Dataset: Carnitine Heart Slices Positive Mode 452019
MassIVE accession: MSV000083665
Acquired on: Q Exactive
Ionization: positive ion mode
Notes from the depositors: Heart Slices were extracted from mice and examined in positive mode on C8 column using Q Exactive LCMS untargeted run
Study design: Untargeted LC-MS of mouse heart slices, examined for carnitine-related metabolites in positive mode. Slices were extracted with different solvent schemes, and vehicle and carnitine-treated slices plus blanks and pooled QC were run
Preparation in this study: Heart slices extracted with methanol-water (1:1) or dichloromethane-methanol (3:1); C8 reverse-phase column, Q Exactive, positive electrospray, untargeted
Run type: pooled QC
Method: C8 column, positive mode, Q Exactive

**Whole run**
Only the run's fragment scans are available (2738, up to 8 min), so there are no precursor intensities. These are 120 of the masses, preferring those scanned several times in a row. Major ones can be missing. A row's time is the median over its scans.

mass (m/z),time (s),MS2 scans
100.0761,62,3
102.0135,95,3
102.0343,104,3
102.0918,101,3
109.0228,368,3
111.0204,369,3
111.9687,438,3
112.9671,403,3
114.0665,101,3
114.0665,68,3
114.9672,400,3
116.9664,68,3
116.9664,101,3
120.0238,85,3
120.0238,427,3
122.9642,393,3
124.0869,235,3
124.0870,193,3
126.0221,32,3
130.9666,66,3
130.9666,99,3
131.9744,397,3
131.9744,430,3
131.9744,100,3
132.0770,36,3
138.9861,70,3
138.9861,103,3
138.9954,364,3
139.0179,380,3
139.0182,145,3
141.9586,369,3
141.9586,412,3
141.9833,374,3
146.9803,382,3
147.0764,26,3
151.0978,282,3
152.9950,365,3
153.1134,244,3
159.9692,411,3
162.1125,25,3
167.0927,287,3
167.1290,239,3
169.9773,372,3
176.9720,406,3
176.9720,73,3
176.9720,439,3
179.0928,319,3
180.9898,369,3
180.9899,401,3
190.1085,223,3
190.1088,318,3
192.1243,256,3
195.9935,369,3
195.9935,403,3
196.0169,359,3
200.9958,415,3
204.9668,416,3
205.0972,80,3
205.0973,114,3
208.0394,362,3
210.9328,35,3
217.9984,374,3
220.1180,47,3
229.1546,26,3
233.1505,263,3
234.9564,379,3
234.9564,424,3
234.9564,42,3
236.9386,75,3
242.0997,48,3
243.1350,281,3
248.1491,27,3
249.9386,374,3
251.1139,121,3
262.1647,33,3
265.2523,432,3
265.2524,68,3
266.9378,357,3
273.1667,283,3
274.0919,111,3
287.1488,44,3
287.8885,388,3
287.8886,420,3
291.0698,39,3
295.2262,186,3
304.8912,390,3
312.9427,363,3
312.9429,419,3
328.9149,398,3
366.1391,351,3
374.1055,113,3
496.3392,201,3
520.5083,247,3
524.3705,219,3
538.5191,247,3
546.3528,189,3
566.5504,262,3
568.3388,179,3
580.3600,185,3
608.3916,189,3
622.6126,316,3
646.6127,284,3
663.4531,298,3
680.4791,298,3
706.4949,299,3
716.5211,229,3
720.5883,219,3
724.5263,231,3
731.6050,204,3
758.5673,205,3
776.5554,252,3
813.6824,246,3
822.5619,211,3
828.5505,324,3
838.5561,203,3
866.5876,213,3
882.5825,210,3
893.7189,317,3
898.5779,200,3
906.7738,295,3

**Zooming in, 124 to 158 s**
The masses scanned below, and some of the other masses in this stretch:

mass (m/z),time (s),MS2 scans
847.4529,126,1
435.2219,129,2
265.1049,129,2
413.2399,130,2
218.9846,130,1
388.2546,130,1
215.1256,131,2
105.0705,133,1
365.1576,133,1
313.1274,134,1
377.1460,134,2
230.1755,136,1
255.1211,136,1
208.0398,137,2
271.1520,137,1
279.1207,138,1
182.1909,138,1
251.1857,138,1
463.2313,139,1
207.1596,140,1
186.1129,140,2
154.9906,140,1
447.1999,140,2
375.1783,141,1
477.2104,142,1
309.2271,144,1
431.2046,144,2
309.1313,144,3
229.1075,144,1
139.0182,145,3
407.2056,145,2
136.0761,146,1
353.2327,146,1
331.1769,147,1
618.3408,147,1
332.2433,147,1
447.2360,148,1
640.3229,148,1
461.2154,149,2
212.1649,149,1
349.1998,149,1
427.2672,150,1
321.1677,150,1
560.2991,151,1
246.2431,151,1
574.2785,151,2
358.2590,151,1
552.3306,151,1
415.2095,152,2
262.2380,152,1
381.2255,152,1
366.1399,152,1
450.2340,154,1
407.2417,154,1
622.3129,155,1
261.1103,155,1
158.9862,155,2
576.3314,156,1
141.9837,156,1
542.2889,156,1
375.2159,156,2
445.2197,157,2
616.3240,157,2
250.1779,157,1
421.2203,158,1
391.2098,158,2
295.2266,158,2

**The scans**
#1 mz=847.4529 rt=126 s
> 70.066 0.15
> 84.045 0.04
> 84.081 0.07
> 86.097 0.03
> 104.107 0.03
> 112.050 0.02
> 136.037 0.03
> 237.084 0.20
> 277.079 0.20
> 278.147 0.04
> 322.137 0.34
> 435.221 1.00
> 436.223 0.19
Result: Low-mass fragments fit 84.081 C5H10N+, 70.066 C4H8N+. Commonly read as 70.066 (proline immonium), though other structures fit. No formula scored well. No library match.

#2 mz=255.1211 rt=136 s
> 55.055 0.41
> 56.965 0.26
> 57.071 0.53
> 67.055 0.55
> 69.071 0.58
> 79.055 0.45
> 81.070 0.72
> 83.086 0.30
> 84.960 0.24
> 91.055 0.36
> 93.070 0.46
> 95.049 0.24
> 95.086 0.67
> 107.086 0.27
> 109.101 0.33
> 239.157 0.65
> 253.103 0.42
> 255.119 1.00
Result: Low-mass fragments fit 109.101 C8H13+, 95.086 C7H11+, 95.049 C6H7O+, 93.070 C7H9+, 91.055 C7H7+, 83.086 C6H11+, 81.070 C6H9+, 79.055 C6H7+, 69.071 C5H9+, 67.055 C5H7+, 57.071 C4H9+, 55.055 C4H7+. Commonly read as 91.055 (benzyl or tropylium), though other structures fit. No formula scored well. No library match.

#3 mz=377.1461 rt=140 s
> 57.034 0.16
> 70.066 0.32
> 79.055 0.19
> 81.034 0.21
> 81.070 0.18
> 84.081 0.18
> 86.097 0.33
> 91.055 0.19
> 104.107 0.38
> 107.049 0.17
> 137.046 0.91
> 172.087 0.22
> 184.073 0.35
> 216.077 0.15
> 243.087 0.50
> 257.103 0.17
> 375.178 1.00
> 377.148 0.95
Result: Low-mass fragments fit 172.087 C10H10N3+, 107.049 C7H7O+, 104.107 C5H14NO+, 91.055 C7H7+, 86.097 C5H12N+, 84.081 C5H10N+, 81.070 C6H9+, 81.034 C5H5O+, 79.055 C6H7+, 70.066 C4H8N+, 57.034 C3H5O+. Commonly read as 104.107 (choline), 91.055 (benzyl or tropylium), 84.081 (lysine or pipecolate immonium), though other structures fit. No formula scored well. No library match.

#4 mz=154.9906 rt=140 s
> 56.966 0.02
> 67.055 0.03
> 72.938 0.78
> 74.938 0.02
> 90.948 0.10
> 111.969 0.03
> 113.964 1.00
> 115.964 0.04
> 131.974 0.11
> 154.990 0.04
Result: Likely inorganic or metal-containing ion.

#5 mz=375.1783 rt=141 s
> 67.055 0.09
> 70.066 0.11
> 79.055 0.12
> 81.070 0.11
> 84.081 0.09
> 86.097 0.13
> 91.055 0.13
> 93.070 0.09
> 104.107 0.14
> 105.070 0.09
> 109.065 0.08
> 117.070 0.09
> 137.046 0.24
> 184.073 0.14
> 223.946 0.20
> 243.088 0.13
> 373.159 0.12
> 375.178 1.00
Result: Low-mass fragments fit 117.070 C9H9+, 109.065 C7H9O+, 105.070 C8H9+, 104.107 C5H14NO+, 93.070 C7H9+, 91.055 C7H7+, 86.097 C5H12N+, 84.081 C5H10N+, 81.070 C6H9+, 79.055 C6H7+, 70.066 C4H8N+, 67.055 C5H7+. Commonly read as 104.107 (choline), 91.055 (benzyl or tropylium), 84.081 (lysine or pipecolate immonium), though other structures fit. No formula scored well. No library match.

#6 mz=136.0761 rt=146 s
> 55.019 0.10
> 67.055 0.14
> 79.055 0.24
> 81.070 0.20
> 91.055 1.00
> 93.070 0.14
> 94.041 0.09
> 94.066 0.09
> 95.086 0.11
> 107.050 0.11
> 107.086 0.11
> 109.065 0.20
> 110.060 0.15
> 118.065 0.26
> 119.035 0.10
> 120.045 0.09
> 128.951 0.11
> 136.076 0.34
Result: Ion formula C8H10NO+; adduct and structure open. This scan alone may not settle the call.
Peak formulas, by exact mass: 55.019: C3H3O+; 67.055: C5H7+; 79.055: C6H7+; 81.070: C6H9+; 91.055: C7H7+; 93.070: C7H9+; 94.066: C6H8N+; 107.050: C7H7O+; 109.065: C7H9O+; 110.060: C6H8NO+; 118.065: C8H8N+; 120.045: C7H6NO+; 136.076: C8H10NO+ (precursor)

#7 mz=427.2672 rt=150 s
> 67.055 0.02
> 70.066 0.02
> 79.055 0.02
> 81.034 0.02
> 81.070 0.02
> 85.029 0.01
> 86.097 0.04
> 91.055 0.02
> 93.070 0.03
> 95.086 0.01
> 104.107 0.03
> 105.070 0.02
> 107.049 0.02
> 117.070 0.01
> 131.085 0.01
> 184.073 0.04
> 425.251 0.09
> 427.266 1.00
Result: Low-mass fragments fit 131.085 C10H11+, 117.070 C9H9+, 107.049 C7H7O+, 105.070 C8H9+, 104.107 C5H14NO+, 95.086 C7H11+, 93.070 C7H9+, 91.055 C7H7+, 86.097 C5H12N+, 85.029 C4H5O2+, 81.070 C6H9+, 81.034 C5H5O+, 79.055 C6H7+, 70.066 C4H8N+, 67.055 C5H7+. Commonly read as 104.107 (choline), 91.055 (benzyl or tropylium), 70.066 (proline immonium), though other structures fit. No formula scored well. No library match.

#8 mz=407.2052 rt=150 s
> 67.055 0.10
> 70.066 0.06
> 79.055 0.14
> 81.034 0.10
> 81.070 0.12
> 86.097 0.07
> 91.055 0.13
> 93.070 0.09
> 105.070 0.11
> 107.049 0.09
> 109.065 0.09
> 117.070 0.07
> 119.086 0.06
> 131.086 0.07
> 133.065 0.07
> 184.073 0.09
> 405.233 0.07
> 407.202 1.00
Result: Low-mass fragments fit 131.086 C10H11+, 119.086 C9H11+, 117.070 C9H9+, 109.065 C7H9O+, 107.049 C7H7O+, 105.070 C8H9+, 93.070 C7H9+, 91.055 C7H7+, 86.097 C5H12N+, 81.070 C6H9+, 81.034 C5H5O+, 79.055 C6H7+, 70.066 C4H8N+, 67.055 C5H7+. Commonly read as 91.055 (benzyl or tropylium), 70.066 (proline immonium), though other structures fit. No formula scored well. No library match.

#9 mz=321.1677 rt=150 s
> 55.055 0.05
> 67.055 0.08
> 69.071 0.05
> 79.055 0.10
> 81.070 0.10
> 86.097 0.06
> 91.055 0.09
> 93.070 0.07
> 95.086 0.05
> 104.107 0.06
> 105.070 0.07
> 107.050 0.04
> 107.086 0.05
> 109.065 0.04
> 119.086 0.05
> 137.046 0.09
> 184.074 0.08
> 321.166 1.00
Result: Low-mass fragments fit 119.086 C9H11+, 109.065 C7H9O+, 107.086 C8H11+, 107.050 C7H7O+, 105.070 C8H9+, 104.107 C5H14NO+, 95.086 C7H11+, 93.070 C7H9+, 91.055 C7H7+, 86.097 C5H12N+, 81.070 C6H9+, 79.055 C6H7+, 69.071 C5H9+, 67.055 C5H7+, 55.055 C4H7+. Commonly read as 104.107 (choline), 91.055 (benzyl or tropylium), though other structures fit. No formula scored well. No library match.

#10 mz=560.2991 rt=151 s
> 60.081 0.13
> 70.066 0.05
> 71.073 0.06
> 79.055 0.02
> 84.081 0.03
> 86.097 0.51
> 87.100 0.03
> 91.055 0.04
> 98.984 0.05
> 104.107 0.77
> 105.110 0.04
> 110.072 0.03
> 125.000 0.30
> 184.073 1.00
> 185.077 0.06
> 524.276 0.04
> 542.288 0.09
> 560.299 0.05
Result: Low-mass fragments fit 104.107 C5H14NO+, 86.097 C5H12N+, 60.081 C3H10N+. Commonly read as 104.107 (choline), though other structures fit. No formula scored well. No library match.

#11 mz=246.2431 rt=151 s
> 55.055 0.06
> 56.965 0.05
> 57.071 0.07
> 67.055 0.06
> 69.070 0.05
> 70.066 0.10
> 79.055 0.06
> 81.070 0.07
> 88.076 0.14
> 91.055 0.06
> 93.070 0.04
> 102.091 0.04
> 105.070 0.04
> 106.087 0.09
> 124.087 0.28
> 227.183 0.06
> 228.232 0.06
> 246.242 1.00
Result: Ion formula C14H32NO2+; adduct and structure open.
Peak formulas, by exact mass: 55.055: C4H7+; 57.071: C4H9+; 67.055: C5H7+; 69.070: C5H9+; 79.055: C6H7+; 81.070: C6H9+; 93.070: C7H9+; 228.232: C14H30NO+; 246.242: C14H32NO2+ (precursor)

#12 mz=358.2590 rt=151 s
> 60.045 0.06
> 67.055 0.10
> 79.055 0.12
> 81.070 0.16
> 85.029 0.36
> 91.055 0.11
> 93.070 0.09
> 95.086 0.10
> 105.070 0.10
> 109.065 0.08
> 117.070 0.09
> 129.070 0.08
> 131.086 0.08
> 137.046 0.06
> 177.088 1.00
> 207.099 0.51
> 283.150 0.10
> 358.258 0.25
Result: Ion formula C19H36NO5+; adduct and structure open. This scan alone may not settle the call. Some main peaks are unassigned, so the spectrum may be mixed.

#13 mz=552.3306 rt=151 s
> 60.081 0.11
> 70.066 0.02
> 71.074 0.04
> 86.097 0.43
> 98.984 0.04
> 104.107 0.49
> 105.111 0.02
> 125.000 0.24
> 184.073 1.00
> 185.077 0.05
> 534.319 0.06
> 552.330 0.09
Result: A weak lead: LPC 18:2;O2, C26H50NO9P, [M+H]+.
Peak formulas, by exact mass: 60.081: C3H10N+; 86.097: C5H12N+; 104.107: C5H14NO+; 125.000: C2H6O4P+; 184.073: C5H15NO4P+; 534.319: C26H49NO8P+; 552.330: C26H51NO9P+ (precursor)

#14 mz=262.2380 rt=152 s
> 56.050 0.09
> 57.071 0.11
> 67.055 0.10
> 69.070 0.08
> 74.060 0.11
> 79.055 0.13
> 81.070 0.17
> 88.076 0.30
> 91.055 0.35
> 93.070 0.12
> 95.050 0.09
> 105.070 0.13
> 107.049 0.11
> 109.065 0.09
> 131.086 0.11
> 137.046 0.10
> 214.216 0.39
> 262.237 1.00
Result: Tentatively N,N-bis(2-hydroxyethyl)decan-1-amine oxide, CCCCCCCCCC[N+]([O-])(CCO)CCO or a related isomer (C14H31NO3, [M+H]+). This scan alone may not settle the call.
Peak formulas, by exact mass: 56.050: C3H6N+; 57.071: C4H9+; 67.055: C5H7+; 69.070: C5H9+; 74.060: C3H8NO+; 79.055: C6H7+; 81.070: C6H9+; 88.076: C4H10NO+; 91.055: C7H7+; 93.070: C7H9+; 95.050: C6H7O+; 105.070: C8H9+; 109.065: C7H9O+; 214.216: C13H28NO+; 262.237: C14H32NO3+ (precursor)

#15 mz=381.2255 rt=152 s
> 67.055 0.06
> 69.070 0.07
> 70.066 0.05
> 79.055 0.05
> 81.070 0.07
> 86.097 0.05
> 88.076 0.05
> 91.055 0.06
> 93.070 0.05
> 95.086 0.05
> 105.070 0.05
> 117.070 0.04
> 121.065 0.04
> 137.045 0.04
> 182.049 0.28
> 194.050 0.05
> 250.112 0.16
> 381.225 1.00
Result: Low-mass fragments fit 117.070 C9H9+, 105.070 C8H9+, 95.086 C7H11+, 93.070 C7H9+, 91.055 C7H7+, 88.076 C4H10NO+, 86.097 C5H12N+, 81.070 C6H9+, 79.055 C6H7+, 70.066 C4H8N+, 69.070 C5H9+, 67.055 C5H7+. Commonly read as 91.055 (benzyl or tropylium), 70.066 (proline immonium), though other structures fit. No formula scored well. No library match.

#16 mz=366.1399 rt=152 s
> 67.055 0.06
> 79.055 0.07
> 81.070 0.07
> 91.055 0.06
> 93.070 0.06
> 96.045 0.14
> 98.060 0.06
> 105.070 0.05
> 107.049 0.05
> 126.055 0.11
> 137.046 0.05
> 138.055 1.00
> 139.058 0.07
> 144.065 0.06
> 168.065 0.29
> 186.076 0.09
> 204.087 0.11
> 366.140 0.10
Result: Ion C14H24NO10+, likely [M+H-H2O]+ of C14H25NO11; structure open. Class: Organooxygen compounds.
Peak formulas, by exact mass: 67.055: C5H7+; 79.055: C6H7+; 81.070: C6H9+; 91.055: C7H7+; 93.070: C7H9+; 96.045: C5H6NO+; 98.060: C5H8NO+; 105.070: C8H9+; 107.049: C7H7O+; 126.055: C6H8NO2+; 138.055: C7H8NO2+; 144.065: C6H10NO3+; 168.065: C8H10NO3+; 186.076: C8H12NO4+; 204.087: C8H14NO5+; 366.140: C14H24NO10+ (precursor)
Ranked candidates for C14H25NO11 [M+H-H2O]+: Gal.beta.1-4GlcNAc, CC(=O)NC1C(O)OC(CO)C(OC2OC(CO)C(O)C(O)C2O)C1O: 0.15; Glycan Lacto-N-biose, CC(=O)NC1C(O)OC(CO)C(O)C1OC1OC(CO)C(O)C(O)C1O: 0.06; beta-Galf-(1->4)-GlcpNAc, CC(=O)NC1C(O)OC(CO)C(OC2OC(C(O)CO)C(O)C2O)C1O: 0.05; not listed: 0.74

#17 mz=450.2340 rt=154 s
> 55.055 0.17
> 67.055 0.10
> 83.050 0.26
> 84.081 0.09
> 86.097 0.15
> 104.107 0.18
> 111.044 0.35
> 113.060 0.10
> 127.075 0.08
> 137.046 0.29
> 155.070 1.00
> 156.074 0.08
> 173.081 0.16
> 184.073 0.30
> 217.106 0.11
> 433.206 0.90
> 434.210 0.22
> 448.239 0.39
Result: Ion C20H36NO10+, likely [M+NH4]+ of C20H32O10; structure open. This scan alone may not settle the call.
Peak formulas, by exact mass: 55.055: C4H7+; 67.055: C5H7+; 83.050: C5H7O+; 111.044: C6H7O2+; 113.060: C6H9O2+; 127.075: C7H11O2+; 155.070: C8H11O3+; 173.081: C8H13O4+; 433.206: C20H33O10+
Ranked candidates for C20H32O10 [M+NH4]+: 1,4,7,14,17,20-hexaoxacyclohexacosane-8,13,21,26-tetrone, O=C1CCCCC(=O)OCCOCCOC(=O)CCCCC(=O)OCCOCCO1: 0.27; not listed: 0.73

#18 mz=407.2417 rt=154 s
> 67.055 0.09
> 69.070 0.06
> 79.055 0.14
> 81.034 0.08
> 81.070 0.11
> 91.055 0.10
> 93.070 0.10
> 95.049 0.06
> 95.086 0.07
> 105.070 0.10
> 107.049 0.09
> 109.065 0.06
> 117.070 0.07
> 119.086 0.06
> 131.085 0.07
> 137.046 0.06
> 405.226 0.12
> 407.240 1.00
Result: Low-mass fragments fit 131.085 C10H11+, 119.086 C9H11+, 117.070 C9H9+, 109.065 C7H9O+, 107.049 C7H7O+, 105.070 C8H9+, 95.086 C7H11+, 95.049 C6H7O+, 93.070 C7H9+, 91.055 C7H7+, 81.070 C6H9+, 81.034 C5H5O+, 79.055 C6H7+, 69.070 C5H9+, 67.055 C5H7+. Commonly read as 91.055 (benzyl or tropylium), though other structures fit. No formula scored well. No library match.

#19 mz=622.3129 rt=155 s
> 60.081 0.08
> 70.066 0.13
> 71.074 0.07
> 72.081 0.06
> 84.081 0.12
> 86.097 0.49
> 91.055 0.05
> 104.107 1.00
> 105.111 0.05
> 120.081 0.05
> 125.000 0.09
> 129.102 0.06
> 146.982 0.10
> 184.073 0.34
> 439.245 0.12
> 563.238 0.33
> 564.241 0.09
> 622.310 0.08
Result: A weak lead: PC 22:5;O, C30H50NO9P, [M+Na]+.
Peak formulas, by exact mass: 60.081: C3H10N+; 70.066: C4H8N+; 72.081: C4H10N+; 84.081: C5H10N+; 86.097: C5H12N+; 91.055: C7H7+; 104.107: C5H14NO+; 120.081: C8H10N+; 146.982: C2H5NaO4P+; 563.238: C27H41NaO9P+; 622.310: C30H50NNaO9P+ (precursor)

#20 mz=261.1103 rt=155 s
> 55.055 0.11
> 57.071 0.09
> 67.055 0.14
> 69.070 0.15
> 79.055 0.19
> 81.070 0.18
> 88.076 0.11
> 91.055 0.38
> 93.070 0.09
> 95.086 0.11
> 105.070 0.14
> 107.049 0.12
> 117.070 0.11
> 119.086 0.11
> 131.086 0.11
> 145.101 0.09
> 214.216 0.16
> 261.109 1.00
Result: Low-mass fragments fit 145.101 C11H13+, 131.086 C10H11+, 119.086 C9H11+, 117.070 C9H9+, 105.070 C8H9+, 95.086 C7H11+, 93.070 C7H9+, 91.055 C7H7+, 88.076 C4H10NO+, 81.070 C6H9+, 79.055 C6H7+, 69.070 C5H9+, 67.055 C5H7+, 57.071 C4H9+, 55.055 C4H7+. Commonly read as 91.055 (benzyl or tropylium), though other structures fit. No formula scored well. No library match.

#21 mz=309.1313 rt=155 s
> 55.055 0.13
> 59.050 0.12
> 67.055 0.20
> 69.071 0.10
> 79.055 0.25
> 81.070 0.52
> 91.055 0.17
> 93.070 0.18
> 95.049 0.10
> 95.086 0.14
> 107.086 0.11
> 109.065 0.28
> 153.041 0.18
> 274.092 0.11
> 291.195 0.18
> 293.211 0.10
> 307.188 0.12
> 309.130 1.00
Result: Low-mass fragments fit 109.065 C7H9O+, 107.086 C8H11+, 95.086 C7H11+, 95.049 C6H7O+, 93.070 C7H9+, 91.055 C7H7+, 81.070 C6H9+, 79.055 C6H7+, 69.071 C5H9+, 67.055 C5H7+, 59.050 C3H7O+, 55.055 C4H7+. Commonly read as 91.055 (benzyl or tropylium), though other structures fit. No formula scored well. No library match.

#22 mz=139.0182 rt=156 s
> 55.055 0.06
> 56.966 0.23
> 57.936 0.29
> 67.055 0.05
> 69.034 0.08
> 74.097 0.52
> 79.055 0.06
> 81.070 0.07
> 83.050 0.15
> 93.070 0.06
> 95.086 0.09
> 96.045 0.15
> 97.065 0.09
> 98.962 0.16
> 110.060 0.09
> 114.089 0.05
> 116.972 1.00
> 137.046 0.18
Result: Likely inorganic or metal-containing ion. This scan alone may not settle the call.

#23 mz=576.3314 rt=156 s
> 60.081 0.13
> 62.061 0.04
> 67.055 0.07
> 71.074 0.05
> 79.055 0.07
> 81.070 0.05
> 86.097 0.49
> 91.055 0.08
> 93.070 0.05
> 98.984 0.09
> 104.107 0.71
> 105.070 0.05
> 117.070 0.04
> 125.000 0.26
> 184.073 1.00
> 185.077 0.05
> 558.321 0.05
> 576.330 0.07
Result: Ion C28H51NO9P+, likely [M+H]+ of C28H50NO9P; structure open. Class: Glycerophospholipids.
Peak formulas, by exact mass: 60.081: C3H10N+; 62.061: C2H8NO+; 67.055: C5H7+; 79.055: C6H7+; 81.070: C6H9+; 86.097: C5H12N+; 91.055: C7H7+; 93.070: C7H9+; 98.984: H4O4P+; 104.107: C5H14NO+; 105.070: C8H9+; 117.070: C9H9+; 125.000: C2H6O4P+; 184.073: C5H15NO4P+; 558.321: C28H49NO8P+; 576.330: C28H51NO9P+ (precursor)

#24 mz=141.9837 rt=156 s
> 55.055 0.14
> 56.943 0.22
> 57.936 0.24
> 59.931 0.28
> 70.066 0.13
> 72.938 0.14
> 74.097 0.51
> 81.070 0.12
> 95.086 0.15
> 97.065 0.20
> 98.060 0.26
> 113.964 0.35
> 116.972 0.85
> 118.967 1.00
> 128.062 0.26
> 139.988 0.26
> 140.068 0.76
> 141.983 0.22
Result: Likely inorganic or metal-containing ion. This scan alone may not settle the call.

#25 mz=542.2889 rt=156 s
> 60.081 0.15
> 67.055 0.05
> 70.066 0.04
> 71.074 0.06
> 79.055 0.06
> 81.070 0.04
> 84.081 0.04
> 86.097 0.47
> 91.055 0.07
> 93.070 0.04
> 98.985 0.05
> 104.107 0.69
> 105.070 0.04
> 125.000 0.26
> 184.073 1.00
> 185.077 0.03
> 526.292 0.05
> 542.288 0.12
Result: Low-mass fragments fit 104.107 C5H14NO+, 91.055 C7H7+, 86.097 C5H12N+, 79.055 C6H7+, 67.055 C5H7+, 60.081 C3H10N+. Commonly read as 104.107 (choline), though other structures fit. Candidate ion formulas, none certain: C27H45NO8P+, score 0.37. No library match.

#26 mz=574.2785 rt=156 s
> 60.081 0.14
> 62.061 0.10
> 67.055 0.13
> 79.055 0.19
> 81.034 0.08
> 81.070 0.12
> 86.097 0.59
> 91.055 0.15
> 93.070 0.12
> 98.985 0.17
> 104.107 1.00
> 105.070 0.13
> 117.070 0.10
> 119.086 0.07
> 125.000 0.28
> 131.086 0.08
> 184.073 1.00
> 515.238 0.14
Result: Low-mass fragments fit 131.086 C10H11+, 119.086 C9H11+, 117.070 C9H9+, 105.070 C8H9+, 104.107 C5H14NO+, 93.070 C7H9+, 91.055 C7H7+, 86.097 C5H12N+, 81.070 C6H9+, 81.034 C5H5O+, 79.055 C6H7+, 67.055 C5H7+, 62.061 C2H8NO+, 60.081 C3H10N+. Commonly read as 104.107 (choline), though other structures fit. No formula scored well. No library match.

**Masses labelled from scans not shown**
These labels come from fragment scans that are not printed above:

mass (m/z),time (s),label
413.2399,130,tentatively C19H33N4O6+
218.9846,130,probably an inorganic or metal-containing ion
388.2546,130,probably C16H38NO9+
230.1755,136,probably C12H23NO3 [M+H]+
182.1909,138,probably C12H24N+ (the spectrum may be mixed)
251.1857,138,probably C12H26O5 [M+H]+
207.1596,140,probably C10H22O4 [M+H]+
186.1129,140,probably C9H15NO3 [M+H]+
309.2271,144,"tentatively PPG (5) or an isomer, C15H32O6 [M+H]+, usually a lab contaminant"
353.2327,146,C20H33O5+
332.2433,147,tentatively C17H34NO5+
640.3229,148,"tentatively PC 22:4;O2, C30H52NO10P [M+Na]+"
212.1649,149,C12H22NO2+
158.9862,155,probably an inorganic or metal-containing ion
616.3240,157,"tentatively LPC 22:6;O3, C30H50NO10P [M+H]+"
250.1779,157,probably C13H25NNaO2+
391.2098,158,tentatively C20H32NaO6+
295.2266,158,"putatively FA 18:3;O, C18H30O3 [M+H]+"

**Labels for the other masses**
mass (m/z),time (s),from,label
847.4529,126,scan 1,no label
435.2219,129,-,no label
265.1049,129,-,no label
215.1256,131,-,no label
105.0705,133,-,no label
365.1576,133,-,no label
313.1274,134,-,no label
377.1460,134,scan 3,no label
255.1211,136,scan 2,no label
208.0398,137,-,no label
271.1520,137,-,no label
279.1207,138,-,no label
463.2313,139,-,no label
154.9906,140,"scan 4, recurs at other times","probably an inorganic or metal-containing ion (perhaps background, or a peak's tail)"
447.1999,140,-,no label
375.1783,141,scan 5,no label
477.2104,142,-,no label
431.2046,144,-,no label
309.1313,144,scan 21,no label
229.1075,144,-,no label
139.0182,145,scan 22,probably an inorganic or metal-containing ion
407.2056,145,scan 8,no label
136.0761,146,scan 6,probably C8H10NO+
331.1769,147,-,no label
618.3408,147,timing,probably [M+H]+ of the molecule that gives 640.3229 (tentatively PC 22:4;O2)
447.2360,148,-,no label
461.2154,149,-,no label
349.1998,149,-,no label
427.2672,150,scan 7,no label
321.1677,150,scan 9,no label
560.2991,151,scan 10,no label
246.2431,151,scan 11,C14H32NO2+
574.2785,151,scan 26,no label
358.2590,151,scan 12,probably C19H36NO5+ (the spectrum may be mixed)
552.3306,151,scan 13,"tentatively LPC 18:2;O2, C26H50NO9P [M+H]+"
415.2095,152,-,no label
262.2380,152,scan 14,"tentatively N,N-bis(2-hydroxyethyl)decan-1-amine oxide or an isomer, C14H31NO3 [M+H]+, usually a lab contaminant"
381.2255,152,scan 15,no label
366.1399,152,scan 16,probably C14H25NO11 [M+H-H2O]+
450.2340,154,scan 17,probably C20H32O10 [M+NH4]+
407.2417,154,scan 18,no label
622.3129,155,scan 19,"tentatively PC 22:5;O, C30H50NO9P [M+Na]+"
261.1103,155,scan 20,no label
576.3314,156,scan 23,probably C28H50NO9P [M+H]+
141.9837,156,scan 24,probably an inorganic or metal-containing ion
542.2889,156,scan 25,no label
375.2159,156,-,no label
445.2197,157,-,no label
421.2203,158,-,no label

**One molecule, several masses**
- At 148 s, 2 masses probably come from one molecule, tentatively PC 22:4;O2 (C30H52NO10P): 640.3229 [M+Na]+ and 618.3408 [M+H]+.